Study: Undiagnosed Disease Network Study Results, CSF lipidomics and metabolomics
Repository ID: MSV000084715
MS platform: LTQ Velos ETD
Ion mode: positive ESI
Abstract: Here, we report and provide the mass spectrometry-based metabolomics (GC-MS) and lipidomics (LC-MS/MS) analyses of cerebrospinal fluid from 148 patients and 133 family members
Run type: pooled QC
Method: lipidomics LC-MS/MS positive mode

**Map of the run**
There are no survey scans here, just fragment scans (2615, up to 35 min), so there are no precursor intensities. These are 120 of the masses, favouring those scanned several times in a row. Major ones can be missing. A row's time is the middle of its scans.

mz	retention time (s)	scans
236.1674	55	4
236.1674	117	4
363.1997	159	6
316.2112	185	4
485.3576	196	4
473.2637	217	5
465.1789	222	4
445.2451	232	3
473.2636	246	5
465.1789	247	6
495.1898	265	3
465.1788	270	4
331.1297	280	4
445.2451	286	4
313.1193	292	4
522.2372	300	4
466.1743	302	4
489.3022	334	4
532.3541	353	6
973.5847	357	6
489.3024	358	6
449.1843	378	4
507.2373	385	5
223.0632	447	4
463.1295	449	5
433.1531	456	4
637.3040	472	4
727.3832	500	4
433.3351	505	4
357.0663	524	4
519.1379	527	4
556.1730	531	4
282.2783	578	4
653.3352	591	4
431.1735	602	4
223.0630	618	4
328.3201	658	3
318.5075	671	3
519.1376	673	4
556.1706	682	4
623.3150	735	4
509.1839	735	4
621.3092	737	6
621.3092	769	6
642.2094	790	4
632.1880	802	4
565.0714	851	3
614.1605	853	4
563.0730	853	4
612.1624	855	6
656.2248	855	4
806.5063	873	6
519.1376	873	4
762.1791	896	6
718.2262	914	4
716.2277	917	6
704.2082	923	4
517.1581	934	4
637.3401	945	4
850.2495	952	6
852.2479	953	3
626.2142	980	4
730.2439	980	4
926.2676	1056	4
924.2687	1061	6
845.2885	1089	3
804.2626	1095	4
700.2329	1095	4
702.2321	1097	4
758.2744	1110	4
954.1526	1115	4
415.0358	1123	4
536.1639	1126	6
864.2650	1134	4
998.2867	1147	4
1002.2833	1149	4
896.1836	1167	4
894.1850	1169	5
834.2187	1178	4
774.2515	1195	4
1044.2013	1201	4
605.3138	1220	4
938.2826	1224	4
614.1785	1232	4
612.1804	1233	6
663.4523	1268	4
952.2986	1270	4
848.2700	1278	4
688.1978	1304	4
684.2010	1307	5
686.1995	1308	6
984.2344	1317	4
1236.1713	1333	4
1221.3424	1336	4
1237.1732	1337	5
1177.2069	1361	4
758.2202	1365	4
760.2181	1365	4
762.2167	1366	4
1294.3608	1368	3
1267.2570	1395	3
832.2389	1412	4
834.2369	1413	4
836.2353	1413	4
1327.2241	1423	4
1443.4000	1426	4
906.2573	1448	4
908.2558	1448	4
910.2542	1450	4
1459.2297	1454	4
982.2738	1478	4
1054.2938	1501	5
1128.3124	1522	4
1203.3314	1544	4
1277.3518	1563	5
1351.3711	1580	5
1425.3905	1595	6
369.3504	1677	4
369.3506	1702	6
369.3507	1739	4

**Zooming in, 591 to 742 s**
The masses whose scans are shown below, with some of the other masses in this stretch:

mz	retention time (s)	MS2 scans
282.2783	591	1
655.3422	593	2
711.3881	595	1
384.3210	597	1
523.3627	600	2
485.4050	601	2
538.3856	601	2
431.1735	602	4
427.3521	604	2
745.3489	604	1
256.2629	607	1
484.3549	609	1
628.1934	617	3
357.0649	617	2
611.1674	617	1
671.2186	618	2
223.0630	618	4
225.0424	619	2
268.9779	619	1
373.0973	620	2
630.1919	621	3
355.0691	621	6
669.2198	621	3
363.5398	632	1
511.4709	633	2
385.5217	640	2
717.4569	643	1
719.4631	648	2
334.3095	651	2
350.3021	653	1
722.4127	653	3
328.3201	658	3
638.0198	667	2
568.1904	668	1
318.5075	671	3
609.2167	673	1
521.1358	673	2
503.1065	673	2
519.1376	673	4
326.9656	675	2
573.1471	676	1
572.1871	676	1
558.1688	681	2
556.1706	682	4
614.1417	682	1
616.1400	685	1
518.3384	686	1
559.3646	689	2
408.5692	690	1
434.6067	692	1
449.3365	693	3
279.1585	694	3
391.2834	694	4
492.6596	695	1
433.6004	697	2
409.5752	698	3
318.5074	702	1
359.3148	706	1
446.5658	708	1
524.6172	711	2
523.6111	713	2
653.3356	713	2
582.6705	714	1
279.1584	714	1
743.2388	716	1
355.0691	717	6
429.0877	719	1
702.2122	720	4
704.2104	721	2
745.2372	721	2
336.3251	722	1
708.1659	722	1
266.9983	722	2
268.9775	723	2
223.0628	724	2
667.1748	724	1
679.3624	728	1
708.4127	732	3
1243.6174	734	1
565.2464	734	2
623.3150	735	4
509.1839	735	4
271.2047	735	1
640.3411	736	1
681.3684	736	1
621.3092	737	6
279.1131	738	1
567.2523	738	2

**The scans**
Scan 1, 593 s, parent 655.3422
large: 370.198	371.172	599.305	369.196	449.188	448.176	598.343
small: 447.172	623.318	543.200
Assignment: No annotation.

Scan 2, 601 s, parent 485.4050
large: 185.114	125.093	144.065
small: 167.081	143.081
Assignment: Tentative composition C26H53N4O4+. Another ion of the same compound would help confirm this.

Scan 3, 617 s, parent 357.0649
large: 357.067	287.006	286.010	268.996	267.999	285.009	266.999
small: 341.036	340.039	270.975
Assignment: Candidate ion formulas, none certain: C14H18N2O5PS+ 0.15; C15H18ClN2O4S+ 0.09.

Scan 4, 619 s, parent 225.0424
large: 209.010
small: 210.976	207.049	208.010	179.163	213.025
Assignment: Candidate ion formulas, none certain: C10H10ClN2O2+ 0.37; C7H13O6S+ 0.24.

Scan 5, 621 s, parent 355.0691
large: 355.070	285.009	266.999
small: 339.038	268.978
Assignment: Likely siloxane background ion. Estimated probability 0.95.

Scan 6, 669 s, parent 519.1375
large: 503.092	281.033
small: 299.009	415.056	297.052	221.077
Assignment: Likely siloxane background ion. This scan alone may not settle the call. Estimated probability 0.93.

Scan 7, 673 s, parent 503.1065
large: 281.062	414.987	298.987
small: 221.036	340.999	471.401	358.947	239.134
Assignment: Likely siloxane background ion. This scan alone may not settle the call. Estimated probability 0.93.

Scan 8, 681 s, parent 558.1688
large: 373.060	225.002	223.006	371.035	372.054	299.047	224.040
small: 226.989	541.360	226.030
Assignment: Likely siloxane background ion. This scan alone may not settle the call. Estimated probability 0.93.

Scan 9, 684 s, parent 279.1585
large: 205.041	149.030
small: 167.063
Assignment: Tentative composition C16H23O4+. This scan alone may not settle the call. Some main peaks are unassigned, so the spectrum may be mixed.

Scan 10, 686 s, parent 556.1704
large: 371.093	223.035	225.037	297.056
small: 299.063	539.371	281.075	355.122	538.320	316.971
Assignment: Likely siloxane background ion. This scan alone may not settle the call. Estimated probability 0.93.

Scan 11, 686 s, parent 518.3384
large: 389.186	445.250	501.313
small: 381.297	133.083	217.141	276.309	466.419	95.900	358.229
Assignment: Tentative composition C30H49NO4P+. Another ion of the same compound would help confirm this. Estimated probability 0.60.
Assigned peaks: 389.186: C22H30O4P+; 445.250: C26H38O4P+; 501.313: C30H46O4P+

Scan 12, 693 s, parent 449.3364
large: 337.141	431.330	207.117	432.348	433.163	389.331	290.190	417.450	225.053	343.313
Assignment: Tentative composition C26H45N2O4+. This scan alone may not settle the call. Some main peaks are unassigned, so the spectrum may be mixed.

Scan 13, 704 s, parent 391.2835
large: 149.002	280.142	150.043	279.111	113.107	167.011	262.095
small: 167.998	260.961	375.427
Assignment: The ion is C24H39O4+. This scan alone may not settle the call. Some main peaks are unassigned, so the spectrum may be mixed.

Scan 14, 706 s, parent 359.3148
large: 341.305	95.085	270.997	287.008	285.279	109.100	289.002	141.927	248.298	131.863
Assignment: Probably MG 18:0, C21H42O4, as [M+H]+. Estimated probability 0.71.
Assigned peaks: 95.085: C7H11+; 109.100: C8H13+; 285.279: C18H37O2+; 341.305: C21H41O3+

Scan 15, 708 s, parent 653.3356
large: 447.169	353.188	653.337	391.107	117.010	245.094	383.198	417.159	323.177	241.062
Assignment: Tentative composition C34H55O8P2+. Estimated probability 0.57.
Assigned peaks: 241.062: C11H14O4P+; 245.094: C11H18O4P+; 383.198: C20H32O5P+; 391.107: C16H25O7P2+; 447.169: C20H33O7P2+; 653.337: C34H55O8P2+ precursor

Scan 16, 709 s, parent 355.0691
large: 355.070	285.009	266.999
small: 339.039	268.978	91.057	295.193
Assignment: Likely siloxane background ion. Estimated probability 0.95.

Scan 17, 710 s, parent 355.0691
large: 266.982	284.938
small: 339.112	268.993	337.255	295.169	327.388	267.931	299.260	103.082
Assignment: Likely siloxane background ion. This scan alone may not settle the call. Estimated probability 0.93.

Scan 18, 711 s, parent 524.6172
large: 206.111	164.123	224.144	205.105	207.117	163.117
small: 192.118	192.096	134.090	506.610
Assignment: Likely inorganic or metal-containing ion. This scan alone may not settle the call. Estimated probability 0.74.

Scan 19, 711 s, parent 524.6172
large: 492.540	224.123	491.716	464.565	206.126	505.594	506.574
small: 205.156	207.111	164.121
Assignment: Likely inorganic or metal-containing ion. This scan alone may not settle the call. Estimated probability 0.78.

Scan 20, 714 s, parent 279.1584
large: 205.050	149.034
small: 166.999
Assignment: The ion is C16H23O4+. This scan alone may not settle the call. Some main peaks are unassigned, so the spectrum may be mixed.

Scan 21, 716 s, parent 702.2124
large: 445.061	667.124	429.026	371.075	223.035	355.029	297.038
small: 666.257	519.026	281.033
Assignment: Likely siloxane background ion. This scan alone may not settle the call. Estimated probability 0.93.

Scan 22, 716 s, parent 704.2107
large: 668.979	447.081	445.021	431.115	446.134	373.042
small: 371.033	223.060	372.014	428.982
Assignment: Likely siloxane background ion. This scan alone may not settle the call. Estimated probability 0.93.

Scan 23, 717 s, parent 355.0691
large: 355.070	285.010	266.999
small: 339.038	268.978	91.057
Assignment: Likely siloxane background ion. Estimated probability 0.95.

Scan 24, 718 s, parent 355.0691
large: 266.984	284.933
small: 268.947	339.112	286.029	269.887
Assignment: Likely siloxane background ion. This scan alone may not settle the call. Estimated probability 0.93.

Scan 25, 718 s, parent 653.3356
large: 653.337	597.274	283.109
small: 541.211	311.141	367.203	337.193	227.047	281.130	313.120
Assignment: Precursor loses C4H8 to 597.274. Candidate ion formulas, none certain: C43H45N2O4+ 0.14.

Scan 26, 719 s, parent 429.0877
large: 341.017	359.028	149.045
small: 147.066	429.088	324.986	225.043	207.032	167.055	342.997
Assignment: Likely siloxane background ion. Estimated probability 0.95.

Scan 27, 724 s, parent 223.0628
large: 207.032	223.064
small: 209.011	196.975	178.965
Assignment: Likely siloxane background ion. This scan alone may not settle the call. Estimated probability 0.93.

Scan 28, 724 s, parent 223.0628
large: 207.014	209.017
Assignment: Likely siloxane background ion. This scan alone may not settle the call. Estimated probability 0.93.

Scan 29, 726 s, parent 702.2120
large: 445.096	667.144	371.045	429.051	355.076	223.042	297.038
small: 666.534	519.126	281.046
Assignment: Likely siloxane background ion. This scan alone may not settle the call. Estimated probability 0.93.

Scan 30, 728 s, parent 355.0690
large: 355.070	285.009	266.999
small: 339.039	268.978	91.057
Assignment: Likely siloxane background ion. Estimated probability 0.95.

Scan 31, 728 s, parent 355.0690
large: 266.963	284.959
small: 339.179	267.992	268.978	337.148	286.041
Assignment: Likely siloxane background ion. This scan alone may not settle the call. Estimated probability 0.93.

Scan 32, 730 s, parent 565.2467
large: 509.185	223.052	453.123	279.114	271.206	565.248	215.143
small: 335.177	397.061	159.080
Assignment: Tentative composition C29H43O7P2+. Estimated probability 0.58.
Assigned peaks: 159.080: C11H11O+; 215.143: C15H19O+; 271.206: C19H27O+; 397.061: C17H19O7P2+; 453.123: C21H27O7P2+; 509.185: C25H35O7P2+; 565.248: C29H43O7P2+ precursor

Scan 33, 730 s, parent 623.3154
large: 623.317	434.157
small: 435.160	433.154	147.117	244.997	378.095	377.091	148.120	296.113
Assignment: Tentative composition C33H51O7P2+. The selected precursor is its M+2 isotope peak.

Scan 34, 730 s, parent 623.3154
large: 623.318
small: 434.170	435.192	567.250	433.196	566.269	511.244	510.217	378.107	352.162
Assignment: Tentative composition C33H51O7P2+. The selected precursor is its M+2 isotope peak.

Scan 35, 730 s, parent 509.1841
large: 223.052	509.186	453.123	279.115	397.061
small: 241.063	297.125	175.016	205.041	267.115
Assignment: Likely metal adduct ion. Estimated probability 0.66.

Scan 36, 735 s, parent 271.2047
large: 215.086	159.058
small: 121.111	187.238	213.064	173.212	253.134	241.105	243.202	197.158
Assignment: The ion is C19H27O+. This scan alone may not settle the call. Some main peaks are unassigned, so the spectrum may be mixed.

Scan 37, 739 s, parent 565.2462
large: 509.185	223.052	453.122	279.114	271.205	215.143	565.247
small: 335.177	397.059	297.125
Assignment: Tentative composition C29H43O7P2+. Estimated probability 0.58.
Assigned peaks: 215.143: C15H19O+; 271.205: C19H27O+; 397.059: C17H19O7P2+; 453.122: C21H27O7P2+; 509.185: C25H35O7P2+; 565.247: C29H43O7P2+ precursor

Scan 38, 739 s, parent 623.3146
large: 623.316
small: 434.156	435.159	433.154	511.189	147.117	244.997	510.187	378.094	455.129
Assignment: Tentative composition C33H51O7P2+. The selected precursor is its M+2 isotope peak.

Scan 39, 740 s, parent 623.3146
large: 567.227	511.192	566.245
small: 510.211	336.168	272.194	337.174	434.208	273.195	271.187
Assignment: Tentative composition C33H51O7P2+. The selected precursor is its M+2 isotope peak.

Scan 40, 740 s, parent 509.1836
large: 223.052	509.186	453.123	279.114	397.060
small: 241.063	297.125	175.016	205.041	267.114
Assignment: Likely metal adduct ion. Estimated probability 0.66.

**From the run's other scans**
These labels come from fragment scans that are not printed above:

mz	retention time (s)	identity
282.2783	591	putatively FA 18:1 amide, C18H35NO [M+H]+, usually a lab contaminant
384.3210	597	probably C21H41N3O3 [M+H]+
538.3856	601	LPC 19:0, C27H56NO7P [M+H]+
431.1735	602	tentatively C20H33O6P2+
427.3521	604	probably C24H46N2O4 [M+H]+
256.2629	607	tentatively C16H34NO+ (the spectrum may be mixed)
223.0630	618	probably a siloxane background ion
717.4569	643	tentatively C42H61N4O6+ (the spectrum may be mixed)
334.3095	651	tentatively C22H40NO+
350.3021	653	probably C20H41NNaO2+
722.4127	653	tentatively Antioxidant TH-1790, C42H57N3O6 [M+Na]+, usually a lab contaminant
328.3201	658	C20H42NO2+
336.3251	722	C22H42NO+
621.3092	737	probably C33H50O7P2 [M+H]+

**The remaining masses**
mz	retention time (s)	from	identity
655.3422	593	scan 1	not assigned
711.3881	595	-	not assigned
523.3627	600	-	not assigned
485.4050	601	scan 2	tentatively C26H53N4O4+
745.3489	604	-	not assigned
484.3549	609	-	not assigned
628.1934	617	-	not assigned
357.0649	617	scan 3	not assigned
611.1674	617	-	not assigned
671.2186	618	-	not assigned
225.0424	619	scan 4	not assigned
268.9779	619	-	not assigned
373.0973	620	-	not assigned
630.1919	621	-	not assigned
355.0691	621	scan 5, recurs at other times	probably a siloxane background ion (perhaps background, or a peak's tail)
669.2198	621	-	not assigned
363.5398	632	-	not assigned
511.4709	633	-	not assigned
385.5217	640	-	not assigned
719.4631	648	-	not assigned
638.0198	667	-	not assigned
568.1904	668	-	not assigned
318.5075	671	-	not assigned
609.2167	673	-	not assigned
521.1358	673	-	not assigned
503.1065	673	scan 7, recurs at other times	probably a siloxane background ion (perhaps background, or a peak's tail)
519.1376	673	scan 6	probably a siloxane background ion
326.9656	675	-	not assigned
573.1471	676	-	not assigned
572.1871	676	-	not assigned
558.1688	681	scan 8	probably a siloxane background ion
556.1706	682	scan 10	probably a siloxane background ion
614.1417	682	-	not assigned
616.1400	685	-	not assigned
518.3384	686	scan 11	tentatively C30H49NO4P+
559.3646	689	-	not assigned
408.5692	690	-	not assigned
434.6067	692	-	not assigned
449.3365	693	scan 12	tentatively C26H45N2O4+ (the spectrum may be mixed)
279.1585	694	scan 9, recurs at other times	tentatively C16H23O4+ (the spectrum may be mixed) (perhaps background, or a peak's tail)
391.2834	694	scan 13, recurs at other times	probably C24H39O4+ (the spectrum may be mixed) (perhaps background, or a peak's tail)
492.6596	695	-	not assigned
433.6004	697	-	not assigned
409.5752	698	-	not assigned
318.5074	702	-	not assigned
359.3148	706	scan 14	likely MG 18:0, C21H42O4 [M+H]+
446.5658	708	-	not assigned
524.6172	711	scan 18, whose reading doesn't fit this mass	not assigned
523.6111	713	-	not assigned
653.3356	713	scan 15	tentatively C34H55O8P2+
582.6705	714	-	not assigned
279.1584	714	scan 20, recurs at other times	probably C16H23O4+ (the spectrum may be mixed) (perhaps background, or a peak's tail)
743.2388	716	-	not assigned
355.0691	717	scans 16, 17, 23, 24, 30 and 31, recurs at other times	probably a siloxane background ion (perhaps background, or a peak's tail)
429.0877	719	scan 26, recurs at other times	probably a siloxane background ion (perhaps background, or a peak's tail)
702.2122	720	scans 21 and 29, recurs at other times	probably a siloxane background ion (perhaps background, or a peak's tail)
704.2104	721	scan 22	probably a siloxane background ion
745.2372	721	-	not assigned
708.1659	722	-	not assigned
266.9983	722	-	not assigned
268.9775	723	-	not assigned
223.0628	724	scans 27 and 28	probably a siloxane background ion
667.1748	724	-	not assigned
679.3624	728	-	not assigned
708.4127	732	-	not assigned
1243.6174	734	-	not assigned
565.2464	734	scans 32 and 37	tentatively C29H43O7P2+
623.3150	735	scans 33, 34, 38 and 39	perhaps an isotope peak of C33H51O7P2+
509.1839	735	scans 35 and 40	probably a metal adduct ion
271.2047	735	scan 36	probably C19H27O+ (the spectrum may be mixed)
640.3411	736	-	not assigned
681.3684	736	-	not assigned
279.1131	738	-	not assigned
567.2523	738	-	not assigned